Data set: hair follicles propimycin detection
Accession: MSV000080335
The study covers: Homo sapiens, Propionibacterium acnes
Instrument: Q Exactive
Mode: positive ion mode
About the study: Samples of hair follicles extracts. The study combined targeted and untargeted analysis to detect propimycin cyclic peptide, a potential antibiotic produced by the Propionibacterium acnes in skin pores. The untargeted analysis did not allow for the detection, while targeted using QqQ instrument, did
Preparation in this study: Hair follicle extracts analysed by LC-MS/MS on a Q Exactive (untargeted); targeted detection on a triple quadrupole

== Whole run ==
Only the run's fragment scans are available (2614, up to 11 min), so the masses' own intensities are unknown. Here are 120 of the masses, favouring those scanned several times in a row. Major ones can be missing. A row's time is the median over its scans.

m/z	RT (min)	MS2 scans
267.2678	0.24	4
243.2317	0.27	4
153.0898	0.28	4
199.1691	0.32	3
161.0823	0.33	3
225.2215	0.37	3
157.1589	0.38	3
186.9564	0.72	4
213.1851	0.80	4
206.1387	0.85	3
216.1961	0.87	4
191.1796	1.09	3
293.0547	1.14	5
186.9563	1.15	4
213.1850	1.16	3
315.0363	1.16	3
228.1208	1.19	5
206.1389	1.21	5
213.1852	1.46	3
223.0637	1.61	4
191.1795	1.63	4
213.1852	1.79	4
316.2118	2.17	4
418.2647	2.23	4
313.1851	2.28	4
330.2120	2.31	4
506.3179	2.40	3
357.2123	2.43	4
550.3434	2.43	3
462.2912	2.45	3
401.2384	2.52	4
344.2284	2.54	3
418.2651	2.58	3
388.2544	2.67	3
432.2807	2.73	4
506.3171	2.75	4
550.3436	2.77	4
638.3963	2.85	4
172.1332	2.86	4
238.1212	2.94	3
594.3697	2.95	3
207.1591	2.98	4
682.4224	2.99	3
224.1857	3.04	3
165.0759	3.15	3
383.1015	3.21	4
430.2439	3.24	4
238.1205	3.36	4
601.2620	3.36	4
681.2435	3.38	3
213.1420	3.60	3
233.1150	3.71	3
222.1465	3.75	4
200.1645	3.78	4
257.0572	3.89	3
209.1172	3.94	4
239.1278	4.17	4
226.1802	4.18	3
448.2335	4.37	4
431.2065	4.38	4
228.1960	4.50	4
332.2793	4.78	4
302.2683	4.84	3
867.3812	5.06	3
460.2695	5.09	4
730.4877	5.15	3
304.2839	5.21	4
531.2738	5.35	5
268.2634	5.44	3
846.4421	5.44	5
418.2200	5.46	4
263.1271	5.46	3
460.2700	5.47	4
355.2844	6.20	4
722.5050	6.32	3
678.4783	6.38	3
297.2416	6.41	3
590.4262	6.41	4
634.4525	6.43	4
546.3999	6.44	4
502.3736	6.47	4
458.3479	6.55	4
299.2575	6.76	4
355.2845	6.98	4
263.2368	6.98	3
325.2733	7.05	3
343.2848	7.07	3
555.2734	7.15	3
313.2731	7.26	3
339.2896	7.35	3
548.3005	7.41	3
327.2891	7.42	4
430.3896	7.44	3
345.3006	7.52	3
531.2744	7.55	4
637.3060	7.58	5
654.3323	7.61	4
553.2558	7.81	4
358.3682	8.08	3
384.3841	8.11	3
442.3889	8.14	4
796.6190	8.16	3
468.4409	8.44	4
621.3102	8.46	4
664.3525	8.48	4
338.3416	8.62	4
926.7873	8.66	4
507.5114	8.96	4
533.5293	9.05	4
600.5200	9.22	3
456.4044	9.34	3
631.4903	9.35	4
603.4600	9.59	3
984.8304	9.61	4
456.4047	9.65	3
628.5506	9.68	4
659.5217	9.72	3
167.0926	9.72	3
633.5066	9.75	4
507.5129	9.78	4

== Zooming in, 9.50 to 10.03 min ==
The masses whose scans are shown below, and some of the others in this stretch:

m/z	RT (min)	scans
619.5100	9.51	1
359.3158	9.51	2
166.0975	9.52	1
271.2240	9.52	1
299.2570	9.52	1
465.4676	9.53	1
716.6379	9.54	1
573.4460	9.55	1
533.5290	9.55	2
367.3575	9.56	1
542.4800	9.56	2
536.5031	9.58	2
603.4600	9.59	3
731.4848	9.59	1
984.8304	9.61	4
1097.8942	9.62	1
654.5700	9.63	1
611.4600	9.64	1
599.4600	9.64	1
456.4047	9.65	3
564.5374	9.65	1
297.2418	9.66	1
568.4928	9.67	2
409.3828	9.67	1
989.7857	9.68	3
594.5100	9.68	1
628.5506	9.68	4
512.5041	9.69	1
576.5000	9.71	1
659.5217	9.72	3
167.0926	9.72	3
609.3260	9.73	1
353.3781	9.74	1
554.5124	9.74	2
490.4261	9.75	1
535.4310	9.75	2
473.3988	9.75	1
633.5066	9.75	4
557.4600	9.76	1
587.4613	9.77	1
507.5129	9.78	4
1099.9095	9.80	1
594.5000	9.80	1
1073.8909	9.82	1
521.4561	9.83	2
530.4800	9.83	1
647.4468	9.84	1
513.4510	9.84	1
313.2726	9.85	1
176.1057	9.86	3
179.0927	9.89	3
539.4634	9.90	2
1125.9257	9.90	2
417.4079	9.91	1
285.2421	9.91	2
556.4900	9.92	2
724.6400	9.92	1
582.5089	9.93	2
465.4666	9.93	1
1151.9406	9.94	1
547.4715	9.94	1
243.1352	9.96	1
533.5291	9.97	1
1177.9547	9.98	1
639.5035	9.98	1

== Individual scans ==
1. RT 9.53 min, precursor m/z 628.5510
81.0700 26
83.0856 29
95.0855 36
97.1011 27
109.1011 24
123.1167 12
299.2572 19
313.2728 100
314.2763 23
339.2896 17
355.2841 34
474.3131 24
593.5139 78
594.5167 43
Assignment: Ion formula probably C37H74NO6+.
Assigned peaks:
- 81.0700 = C6H9+
- 83.0856 = C6H11+
- 95.0855 = C7H11+
- 97.1011 = C7H13+
- 109.1011 = C8H13+
- 299.2572 = C18H35O3+
- 313.2728 = C19H37O3+
- 339.2896 = C21H39O3+
- 355.2841 = C21H39O4+
- 593.5139 = C37H69O5+ (H2O + NH3 lost)

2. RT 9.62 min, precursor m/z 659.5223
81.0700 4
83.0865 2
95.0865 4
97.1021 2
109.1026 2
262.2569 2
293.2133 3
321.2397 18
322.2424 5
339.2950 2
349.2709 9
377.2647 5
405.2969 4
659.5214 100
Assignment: C39H72NaO6+; most likely C39H72O6 as [M+Na]+. No structure assigned. Confidence 0.79.
Structure candidates for C39H72O6 [M+Na]+, most likely first:
- 11% CCCCCCC(O)CC=CCCCCCCCC(=O)OCCCOC(=O)CCCCCCCC=CCC(O)CCCCCC
- 5% CCCCCCCCC1OC1CCCCCCCC(=O)OCC(C)OC(=O)CCCCCCCC1OC1CCCCCCCC
- 84% not listed
Assigned peaks:
- 81.0700 = C6H9+
- 83.0865 = C6H11+
- 97.1021 = C7H13+
- 321.2397 = C18H34NaO3+
- 349.2709 = C20H38NaO3+
- 377.2647 = C21H38NaO4+
- 405.2969 = C23H42NaO4+
- 659.5214 = C39H72NaO6+ precursor

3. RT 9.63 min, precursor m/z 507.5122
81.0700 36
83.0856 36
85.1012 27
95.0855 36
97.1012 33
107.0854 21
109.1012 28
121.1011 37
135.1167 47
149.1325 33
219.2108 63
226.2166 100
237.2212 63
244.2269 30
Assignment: C34H67O2+; most likely C34H66O2 as [M+H]+. No structure assigned. Confidence 0.73.
Structure candidates for C34H66O2 [M+H]+, most likely first:
- 13% CCCCCCCCC=CCCCCCC(=O)OCCCCCCCCCCCCCCCCCC (in silico)
- 87% not listed
Assigned peaks:
- 81.0700 = C6H9+
- 83.0856 = C6H11+
- 85.1012 = C6H13+
- 95.0855 = C7H11+
- 97.1012 = C7H13+
- 107.0854 = C8H11+
- 109.1012 = C8H13+
- 135.1167 = C10H15+
- 149.1325 = C11H17+
- 219.2108 = C16H27+
- 237.2212 = C16H29O+

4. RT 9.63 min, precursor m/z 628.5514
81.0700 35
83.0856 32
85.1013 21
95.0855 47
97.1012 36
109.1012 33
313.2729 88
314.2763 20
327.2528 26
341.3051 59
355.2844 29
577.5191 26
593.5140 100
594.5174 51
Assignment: Ion formula probably C37H74NO6+.
Assigned peaks:
- 81.0700 = C6H9+
- 83.0856 = C6H11+
- 85.1013 = C6H13+
- 95.0855 = C7H11+
- 97.1012 = C7H13+
- 109.1012 = C8H13+
- 313.2729 = C19H37O3+
- 327.2528 = C19H35O4+
- 341.3051 = C21H41O3+
- 355.2844 = C21H39O4+
- 593.5140 = C37H69O5+ (H2O + NH3 lost)

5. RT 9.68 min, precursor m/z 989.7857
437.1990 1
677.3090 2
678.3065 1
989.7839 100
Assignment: Ion formula probably C54H110NaO13+. This ion alone may not settle the call.

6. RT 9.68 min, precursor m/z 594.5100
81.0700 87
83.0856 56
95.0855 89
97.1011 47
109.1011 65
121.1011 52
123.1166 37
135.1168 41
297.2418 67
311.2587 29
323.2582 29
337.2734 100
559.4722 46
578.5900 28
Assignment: Level 3: DG 33:3 | C36H64O5 | [M+NH4]+.
Assigned peaks:
- 81.0700 = C6H9+
- 83.0856 = C6H11+
- 95.0855 = C7H11+
- 97.1011 = C7H13+
- 109.1011 = C8H13+
- 135.1168 = C10H15+
- 297.2418 = C18H33O3+
- 311.2587 = C19H35O3+
- 323.2582 = C20H35O3+
- 337.2734 = C21H37O3+
- 559.4722 = C36H63O4+ (H2O + NH3 lost)

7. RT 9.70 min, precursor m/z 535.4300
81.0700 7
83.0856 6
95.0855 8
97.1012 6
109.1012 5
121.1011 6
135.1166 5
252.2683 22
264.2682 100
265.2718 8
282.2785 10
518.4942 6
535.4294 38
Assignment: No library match. Formula candidates: C28H59N2O7+ 0.08. Small ions: 135.1166 C10H15+, 109.1012 C8H13+, 97.1012 C7H13+, 95.0855 C7H11+, 83.0856 C6H11+, 81.0700 C6H9+.

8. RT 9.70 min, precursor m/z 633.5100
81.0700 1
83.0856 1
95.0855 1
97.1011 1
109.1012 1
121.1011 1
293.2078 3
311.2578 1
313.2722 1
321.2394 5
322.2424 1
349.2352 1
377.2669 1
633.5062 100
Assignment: C37H70NaO6+; most likely C37H70O6 as [M+Na]+. No structure assigned. Confidence 0.98.
Assigned peaks:
- 81.0700 = C6H9+
- 83.0856 = C6H11+
- 95.0855 = C7H11+
- 97.1011 = C7H13+
- 109.1012 = C8H13+
- 293.2078 = C16H30NaO3+
- 311.2578 = C19H35O3+
- 313.2722 = C19H37O3+
- 321.2394 = C18H34NaO3+
- 349.2352 = C19H34NaO4+
- 377.2669 = C21H38NaO4+
- 633.5062 = C37H70NaO6+ precursor

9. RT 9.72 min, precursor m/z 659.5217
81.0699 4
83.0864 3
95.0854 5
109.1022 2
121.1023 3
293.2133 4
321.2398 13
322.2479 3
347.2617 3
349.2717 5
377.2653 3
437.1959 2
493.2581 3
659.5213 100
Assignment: Ion formula probably C39H72NaO6+. A better scan would help confirm this. Confidence 0.75.
Structure candidates for C39H72O6 [M+Na]+, most likely first:
- 9% CCCCCCCCC=CCCCCCCCC(=O)OCC(COO)OC(=O)CCCCCCCC=CCCCCCCCC
- 3% CCCCCCCCC1OC1CCCCCCCC(=O)OCC(C)OC(=O)CCCCCCCC1OC1CCCCCCCC
- 88% not listed
Assigned peaks:
- 81.0699 = C6H9+
- 83.0864 = C6H11+
- 95.0854 = C7H11+
- 321.2398 = C18H34NaO3+
- 349.2717 = C20H38NaO3+
- 377.2653 = C21H38NaO4+
- 659.5213 = C39H72NaO6+ precursor

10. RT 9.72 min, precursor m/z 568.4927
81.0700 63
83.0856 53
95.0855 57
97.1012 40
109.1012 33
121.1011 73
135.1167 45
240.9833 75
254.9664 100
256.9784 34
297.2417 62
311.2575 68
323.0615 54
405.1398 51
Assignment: Level 3: DG 15:1_16:1 | C34H62O5 | [M+NH4]+.
Assigned peaks:
- 81.0700 = C6H9+
- 83.0856 = C6H11+
- 95.0855 = C7H11+
- 97.1012 = C7H13+
- 109.1012 = C8H13+
- 135.1167 = C10H15+
- 297.2417 = C18H33O3+
- 311.2575 = C19H35O3+

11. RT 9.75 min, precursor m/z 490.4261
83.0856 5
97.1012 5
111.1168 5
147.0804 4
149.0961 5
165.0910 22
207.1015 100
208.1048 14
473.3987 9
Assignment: Level 2: alpha-TOCHOPHERYL ACETATE | C31H52O3 | [M+NH4]+ | Cc1c(C)c2c(c(C)c1OC(C)=O)CCC(C)(CCCC(C)CCCC(C)CCCC(C)C)O2 Branching and double-bond position are not determined by this spectrum.
Assigned peaks:
- 83.0856 = C6H11+
- 97.1012 = C7H13+
- 111.1168 = C8H15+
- 147.0804 = C10H11O+
- 149.0961 = C10H13O+
- 165.0910 = C10H13O2+
- 207.1015 = C12H15O3+

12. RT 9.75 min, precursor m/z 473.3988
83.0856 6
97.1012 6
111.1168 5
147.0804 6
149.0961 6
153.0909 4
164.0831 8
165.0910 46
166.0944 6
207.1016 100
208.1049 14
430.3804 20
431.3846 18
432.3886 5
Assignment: Comes out with scan 11, and the two masses fit one molecule, C31H52O3, as [M+NH4]+ there and [M+H]+ here. Formula C31H52O3, ion [M+H]+. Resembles alpha-TOCHOPHERYL ACETATE (CC(=O)Oc1c(C)c(C)c2c(c1C)CCC(C)(CCCC(C)CCCC(C)CCCC(C)C)O2) but not peak for peak; possibly an isomer. Chain isomers are possible.
Assigned peaks:
- 83.0856 = C6H11+
- 97.1012 = C7H13+
- 111.1168 = C8H15+
- 147.0804 = C10H11O+
- 149.0961 = C10H13O+
- 153.0909 = C9H13O2+
- 165.0910 = C10H13O2+
- 207.1016 = C12H15O3+

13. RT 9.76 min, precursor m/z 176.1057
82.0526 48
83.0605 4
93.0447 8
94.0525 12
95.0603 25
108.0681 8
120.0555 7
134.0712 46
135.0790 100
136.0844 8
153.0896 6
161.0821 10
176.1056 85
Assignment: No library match. Formula: undetermined. Small ions: 134.0712 C7H8N3+, 120.0555 C6H6N3+.

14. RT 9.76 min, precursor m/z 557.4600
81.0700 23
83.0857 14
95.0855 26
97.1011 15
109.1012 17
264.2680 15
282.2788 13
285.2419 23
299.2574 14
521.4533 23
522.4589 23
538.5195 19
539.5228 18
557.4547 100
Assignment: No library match. Formula: undetermined. Small ions: 109.1012 C8H13+, 97.1011 C7H13+, 95.0855 C7H11+, 83.0857 C6H11+, 81.0700 C6H9+.

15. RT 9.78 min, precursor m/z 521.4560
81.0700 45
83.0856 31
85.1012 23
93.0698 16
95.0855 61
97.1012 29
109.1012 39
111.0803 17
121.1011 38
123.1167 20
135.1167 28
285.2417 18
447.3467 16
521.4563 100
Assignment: The ion is C33H61O4+. Confidence 1.00.
Assigned peaks:
- 81.0700 = C6H9+
- 83.0856 = C6H11+
- 85.1012 = C6H13+
- 93.0698 = C7H9+
- 95.0855 = C7H11+
- 97.1012 = C7H13+
- 109.1012 = C8H13+
- 111.0803 = C7H11O+
- 135.1167 = C10H15+
- 285.2417 = C17H33O3+
- 521.4563 = C33H61O4+ precursor

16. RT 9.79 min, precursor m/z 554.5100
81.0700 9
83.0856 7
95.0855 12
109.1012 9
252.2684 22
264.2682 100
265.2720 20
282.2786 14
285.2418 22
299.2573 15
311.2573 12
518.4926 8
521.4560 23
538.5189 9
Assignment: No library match. Formula: undetermined. Small ions: 109.1012 C8H13+, 95.0855 C7H11+, 83.0856 C6H11+, 81.0700 C6H9+.

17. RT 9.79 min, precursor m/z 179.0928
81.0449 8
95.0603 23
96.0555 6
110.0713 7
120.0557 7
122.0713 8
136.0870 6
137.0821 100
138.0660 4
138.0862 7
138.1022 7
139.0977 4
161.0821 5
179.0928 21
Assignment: C8H11N4O+; most likely C8H10N4O as [M+H]+. No structure assigned. Confidence 0.83.
Assigned peaks:
- 81.0449 = C4H5N2+ (C4H6N2O lost)
- 95.0603 = C5H7N2+ (C3H4N2O lost)
- 96.0555 = C4H6N3+ (C4H5NO lost)
- 110.0713 = C5H8N3+ (C3H3NO lost)
- 120.0557 = C6H6N3+ (C2H5NO lost)
- 122.0713 = C6H8N3+ (C2H3NO lost)
- 136.0870 = C7H10N3+ (HNCO lost)
- 137.0821 = C6H9N4+ (C2H2O lost)
- 138.0660 = C6H8N3O+ (C2H3N lost)
- 161.0821 = C8H9N4+ (H2O lost)
- 179.0928 = C8H11N4O+ precursor

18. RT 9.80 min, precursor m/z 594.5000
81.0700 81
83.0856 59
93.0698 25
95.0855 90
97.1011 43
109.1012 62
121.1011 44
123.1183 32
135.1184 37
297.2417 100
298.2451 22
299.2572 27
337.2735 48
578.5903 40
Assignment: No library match. Formula candidates: C38H64N3O2+ 0.08. Small ions: 109.1012 C8H13+, 97.1011 C7H13+, 95.0855 C7H11+, 93.0698 C7H9+, 83.0856 C6H11+, 81.0700 C6H9+.

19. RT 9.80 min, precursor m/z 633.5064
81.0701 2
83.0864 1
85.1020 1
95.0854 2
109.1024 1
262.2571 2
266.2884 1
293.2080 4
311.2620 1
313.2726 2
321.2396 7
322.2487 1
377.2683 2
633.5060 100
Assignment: C37H70NaO6+; most likely C37H70O6 as [M+Na]+. No structure assigned. Confidence 0.97.
Assigned peaks:
- 81.0701 = C6H9+
- 83.0864 = C6H11+
- 85.1020 = C6H13+
- 95.0854 = C7H11+
- 293.2080 = C16H30NaO3+
- 313.2726 = C19H37O3+
- 321.2396 = C18H34NaO3+
- 633.5060 = C37H70NaO6+ precursor

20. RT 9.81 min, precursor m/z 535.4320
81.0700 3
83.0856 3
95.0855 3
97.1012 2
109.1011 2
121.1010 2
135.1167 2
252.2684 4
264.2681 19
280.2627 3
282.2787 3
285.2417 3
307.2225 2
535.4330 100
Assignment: The ion is C31H60NaO5+. This ion alone may not settle the call.

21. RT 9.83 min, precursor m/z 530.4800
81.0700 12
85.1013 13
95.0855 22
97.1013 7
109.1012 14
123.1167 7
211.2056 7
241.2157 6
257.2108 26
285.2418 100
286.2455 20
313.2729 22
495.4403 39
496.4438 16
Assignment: Lipid: DG 14:0_14:0 (C31H60O5, [M+NH4]+). Branching and the place of the chain on the backbone are not determined.
Assigned peaks:
- 81.0700 = C6H9+
- 85.1013 = C6H13+
- 95.0855 = C7H11+
- 97.1013 = C7H13+
- 109.1012 = C8H13+
- 211.2056 = C14H27O+
- 241.2157 = C15H29O2+
- 257.2108 = C15H29O3+
- 285.2418 = C17H33O3+
- 313.2729 = C19H37O3+
- 495.4403 = C31H59O4+ (H2O + NH3 lost)

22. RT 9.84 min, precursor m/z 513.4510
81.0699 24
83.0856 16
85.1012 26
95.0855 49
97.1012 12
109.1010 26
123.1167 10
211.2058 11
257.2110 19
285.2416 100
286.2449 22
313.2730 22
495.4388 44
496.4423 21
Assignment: The ion is C31H61O5+. This ion alone may not settle the call. Confidence 0.96.
Assigned peaks:
- 81.0699 = C6H9+
- 83.0856 = C6H11+
- 85.1012 = C6H13+
- 95.0855 = C7H11+
- 97.1012 = C7H13+
- 109.1010 = C8H13+
- 211.2058 = C14H27O+
- 257.2110 = C15H29O3+
- 285.2416 = C17H33O3+
- 313.2730 = C19H37O3+
- 495.4388 = C31H59O4+ (H2O lost)

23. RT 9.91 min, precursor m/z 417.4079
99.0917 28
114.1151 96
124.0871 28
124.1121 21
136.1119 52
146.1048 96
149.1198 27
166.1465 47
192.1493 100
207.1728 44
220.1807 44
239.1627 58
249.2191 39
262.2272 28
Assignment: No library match. Formula: undetermined. Small ions: 136.1119 C9H14N+, 124.1121 C8H14N+, 99.0917 C5H11N2+.

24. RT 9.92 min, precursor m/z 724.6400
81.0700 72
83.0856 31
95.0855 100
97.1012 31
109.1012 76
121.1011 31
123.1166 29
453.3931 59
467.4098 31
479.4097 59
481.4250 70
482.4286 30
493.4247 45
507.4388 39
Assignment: C44H86NO6+; most likely C44H82O6 as [M+NH4]+. No structure assigned. Confidence 0.85.
Assigned peaks:
- 81.0700 = C6H9+
- 83.0856 = C6H11+
- 95.0855 = C7H11+
- 97.1012 = C7H13+
- 109.1012 = C8H13+
- 453.3931 = C28H53O4+
- 467.4098 = C29H55O4+
- 479.4097 = C30H55O4+
- 481.4250 = C30H57O4+
- 493.4247 = C31H57O4+
- 507.4388 = C32H59O4+

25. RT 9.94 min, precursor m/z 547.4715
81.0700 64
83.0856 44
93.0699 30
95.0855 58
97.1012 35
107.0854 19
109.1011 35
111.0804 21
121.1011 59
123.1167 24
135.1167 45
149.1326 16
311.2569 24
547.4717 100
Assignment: The ion is C35H63O4+. Confidence 0.99.
Assigned peaks:
- 81.0700 = C6H9+
- 83.0856 = C6H11+
- 93.0699 = C7H9+
- 95.0855 = C7H11+
- 97.1012 = C7H13+
- 107.0854 = C8H11+
- 109.1011 = C8H13+
- 111.0804 = C7H11O+
- 135.1167 = C10H15+
- 149.1326 = C11H17+
- 311.2569 = C19H35O3+
- 547.4717 = C35H63O4+ precursor

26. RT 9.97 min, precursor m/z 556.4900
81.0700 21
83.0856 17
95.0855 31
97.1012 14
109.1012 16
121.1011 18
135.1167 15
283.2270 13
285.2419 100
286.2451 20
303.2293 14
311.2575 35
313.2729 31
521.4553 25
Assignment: Level 3: C33H62O5 | [M+NH4]+ | DG 14:0_16:1 or isomer. Double-bond positions are not determined.
Assigned peaks:
- 81.0700 = C6H9+
- 83.0856 = C6H11+
- 95.0855 = C7H11+
- 97.1012 = C7H13+
- 109.1012 = C8H13+
- 135.1167 = C10H15+
- 283.2270 = C17H31O3+
- 285.2419 = C17H33O3+
- 311.2575 = C19H35O3+
- 313.2729 = C19H37O3+

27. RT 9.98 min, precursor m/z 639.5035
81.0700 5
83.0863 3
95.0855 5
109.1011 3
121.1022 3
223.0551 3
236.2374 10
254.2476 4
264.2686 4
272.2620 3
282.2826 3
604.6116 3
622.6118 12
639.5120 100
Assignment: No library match. Formula: undetermined. Small ions: 109.1011 C8H13+, 95.0855 C7H11+, 83.0863 C6H11+, 81.0700 C6H9+.

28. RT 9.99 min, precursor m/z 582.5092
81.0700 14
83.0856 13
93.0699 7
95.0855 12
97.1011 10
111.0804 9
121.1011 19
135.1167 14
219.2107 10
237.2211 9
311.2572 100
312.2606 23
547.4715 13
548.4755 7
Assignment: Level 3: DG 16:1_16:1 | C35H64O5 | [M+NH4]+.
Assigned peaks:
- 81.0700 = C6H9+
- 83.0856 = C6H11+
- 93.0699 = C7H9+
- 95.0855 = C7H11+
- 97.1011 = C7H13+
- 111.0804 = C7H11O+
- 135.1167 = C10H15+
- 219.2107 = C16H27+
- 237.2211 = C16H29O+
- 311.2572 = C19H35O3+
- 547.4715 = C35H63O4+ (H2O + NH3 lost)

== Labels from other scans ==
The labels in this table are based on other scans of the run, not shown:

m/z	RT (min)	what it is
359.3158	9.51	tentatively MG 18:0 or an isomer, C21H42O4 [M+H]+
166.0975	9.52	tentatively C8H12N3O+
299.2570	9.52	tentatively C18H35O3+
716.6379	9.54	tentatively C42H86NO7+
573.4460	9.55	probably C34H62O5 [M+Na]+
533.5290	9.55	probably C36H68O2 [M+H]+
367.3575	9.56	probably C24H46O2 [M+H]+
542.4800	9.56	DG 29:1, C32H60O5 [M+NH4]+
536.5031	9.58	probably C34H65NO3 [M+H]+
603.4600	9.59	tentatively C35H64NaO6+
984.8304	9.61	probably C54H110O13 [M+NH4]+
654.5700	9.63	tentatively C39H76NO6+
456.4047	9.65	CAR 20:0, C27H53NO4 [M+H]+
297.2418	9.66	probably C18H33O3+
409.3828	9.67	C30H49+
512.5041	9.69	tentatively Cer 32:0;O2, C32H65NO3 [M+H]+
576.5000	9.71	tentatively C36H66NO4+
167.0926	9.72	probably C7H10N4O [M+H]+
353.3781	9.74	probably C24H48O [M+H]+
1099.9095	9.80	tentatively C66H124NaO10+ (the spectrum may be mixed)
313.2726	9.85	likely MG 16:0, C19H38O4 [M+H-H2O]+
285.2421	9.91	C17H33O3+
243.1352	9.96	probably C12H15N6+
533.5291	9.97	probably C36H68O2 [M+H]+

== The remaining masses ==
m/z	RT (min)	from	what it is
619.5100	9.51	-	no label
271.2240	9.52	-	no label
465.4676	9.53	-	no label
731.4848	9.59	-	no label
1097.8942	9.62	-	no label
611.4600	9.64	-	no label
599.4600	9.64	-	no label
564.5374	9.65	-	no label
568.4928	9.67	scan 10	DG 15:1_16:1, C34H62O5 [M+NH4]+
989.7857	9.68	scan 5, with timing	probably [M+Na]+ of the molecule that gives 984.8304 (C54H110O13)
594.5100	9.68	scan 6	DG 33:3, C36H64O5 [M+NH4]+
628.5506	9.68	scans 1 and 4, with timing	probably [M+NH4]+ of the molecule that gives 633.5066 (C37H70O6)
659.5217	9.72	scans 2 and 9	probably C39H72O6 [M+Na]+
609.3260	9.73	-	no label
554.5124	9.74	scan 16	no label
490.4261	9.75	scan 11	putatively alpha-TOCHOPHERYL ACETATE or an isomer, C31H52O3 [M+NH4]+
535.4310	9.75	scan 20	probably C31H60NaO5+
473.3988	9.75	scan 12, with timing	probably [M+H]+ of the molecule that gives 490.4261 (putatively alpha-TOCHOPHERYL ACETATE or an isomer)
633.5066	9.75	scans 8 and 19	probably C37H70O6 [M+Na]+
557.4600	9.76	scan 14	no label
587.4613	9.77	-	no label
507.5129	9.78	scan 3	probably C34H66O2 [M+H]+
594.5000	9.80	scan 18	no label
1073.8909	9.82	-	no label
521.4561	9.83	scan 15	C33H61O4+
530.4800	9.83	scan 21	DG 14:0_14:0, C31H60O5 [M+NH4]+
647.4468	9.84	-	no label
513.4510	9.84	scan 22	probably C31H61O5+
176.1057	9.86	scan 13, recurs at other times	no label (perhaps background, or a peak's tail)
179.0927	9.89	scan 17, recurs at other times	probably C8H10N4O [M+H]+ (perhaps background, or a peak's tail)
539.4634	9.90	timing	probably [M+H]+ of the molecule that gives 556.4900 (tentatively DG 14:0_16:1 or an isomer)
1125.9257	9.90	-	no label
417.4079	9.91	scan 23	no label
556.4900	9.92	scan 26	tentatively DG 14:0_16:1 or an isomer, C33H62O5 [M+NH4]+
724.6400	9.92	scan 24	probably C44H82O6 [M+NH4]+
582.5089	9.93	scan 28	DG 16:1_16:1, C35H64O5 [M+NH4]+
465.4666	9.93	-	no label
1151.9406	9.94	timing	probably [2M+Na]+ of the molecule that gives 582.5089 (DG 16:1_16:1)
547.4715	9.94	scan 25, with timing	probably [M+H-H2O]+ of the molecule that gives 582.5089 (DG 16:1_16:1)
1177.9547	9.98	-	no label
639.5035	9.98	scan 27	no label

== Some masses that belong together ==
- At 9.61 min, 2 masses probably come from one molecule, C54H110O13: 984.8304 [M+NH4]+ and 989.7857 [M+Na]+.
- At 9.75 min, 2 masses probably come from one molecule, putatively alpha-TOCHOPHERYL ACETATE or an isomer (C31H52O3): 490.4261 [M+NH4]+ and 473.3988 [M+H]+.
- At 9.75 min, 2 masses probably come from one molecule, C37H70O6: 633.5066 [M+Na]+ and 628.5506 [M+NH4]+.
- At 9.92 min, 2 masses probably come from one molecule, tentatively DG 14:0_16:1 or an isomer (C33H62O5): 556.4900 [M+NH4]+ and 539.4634 [M+H]+.
- At 9.93 min, 3 masses probably come from one molecule, DG 16:1_16:1 (C35H64O5): 582.5089 [M+NH4]+, 547.4715 [M+H-H2O]+ and 1151.9406 [2M+Na]+.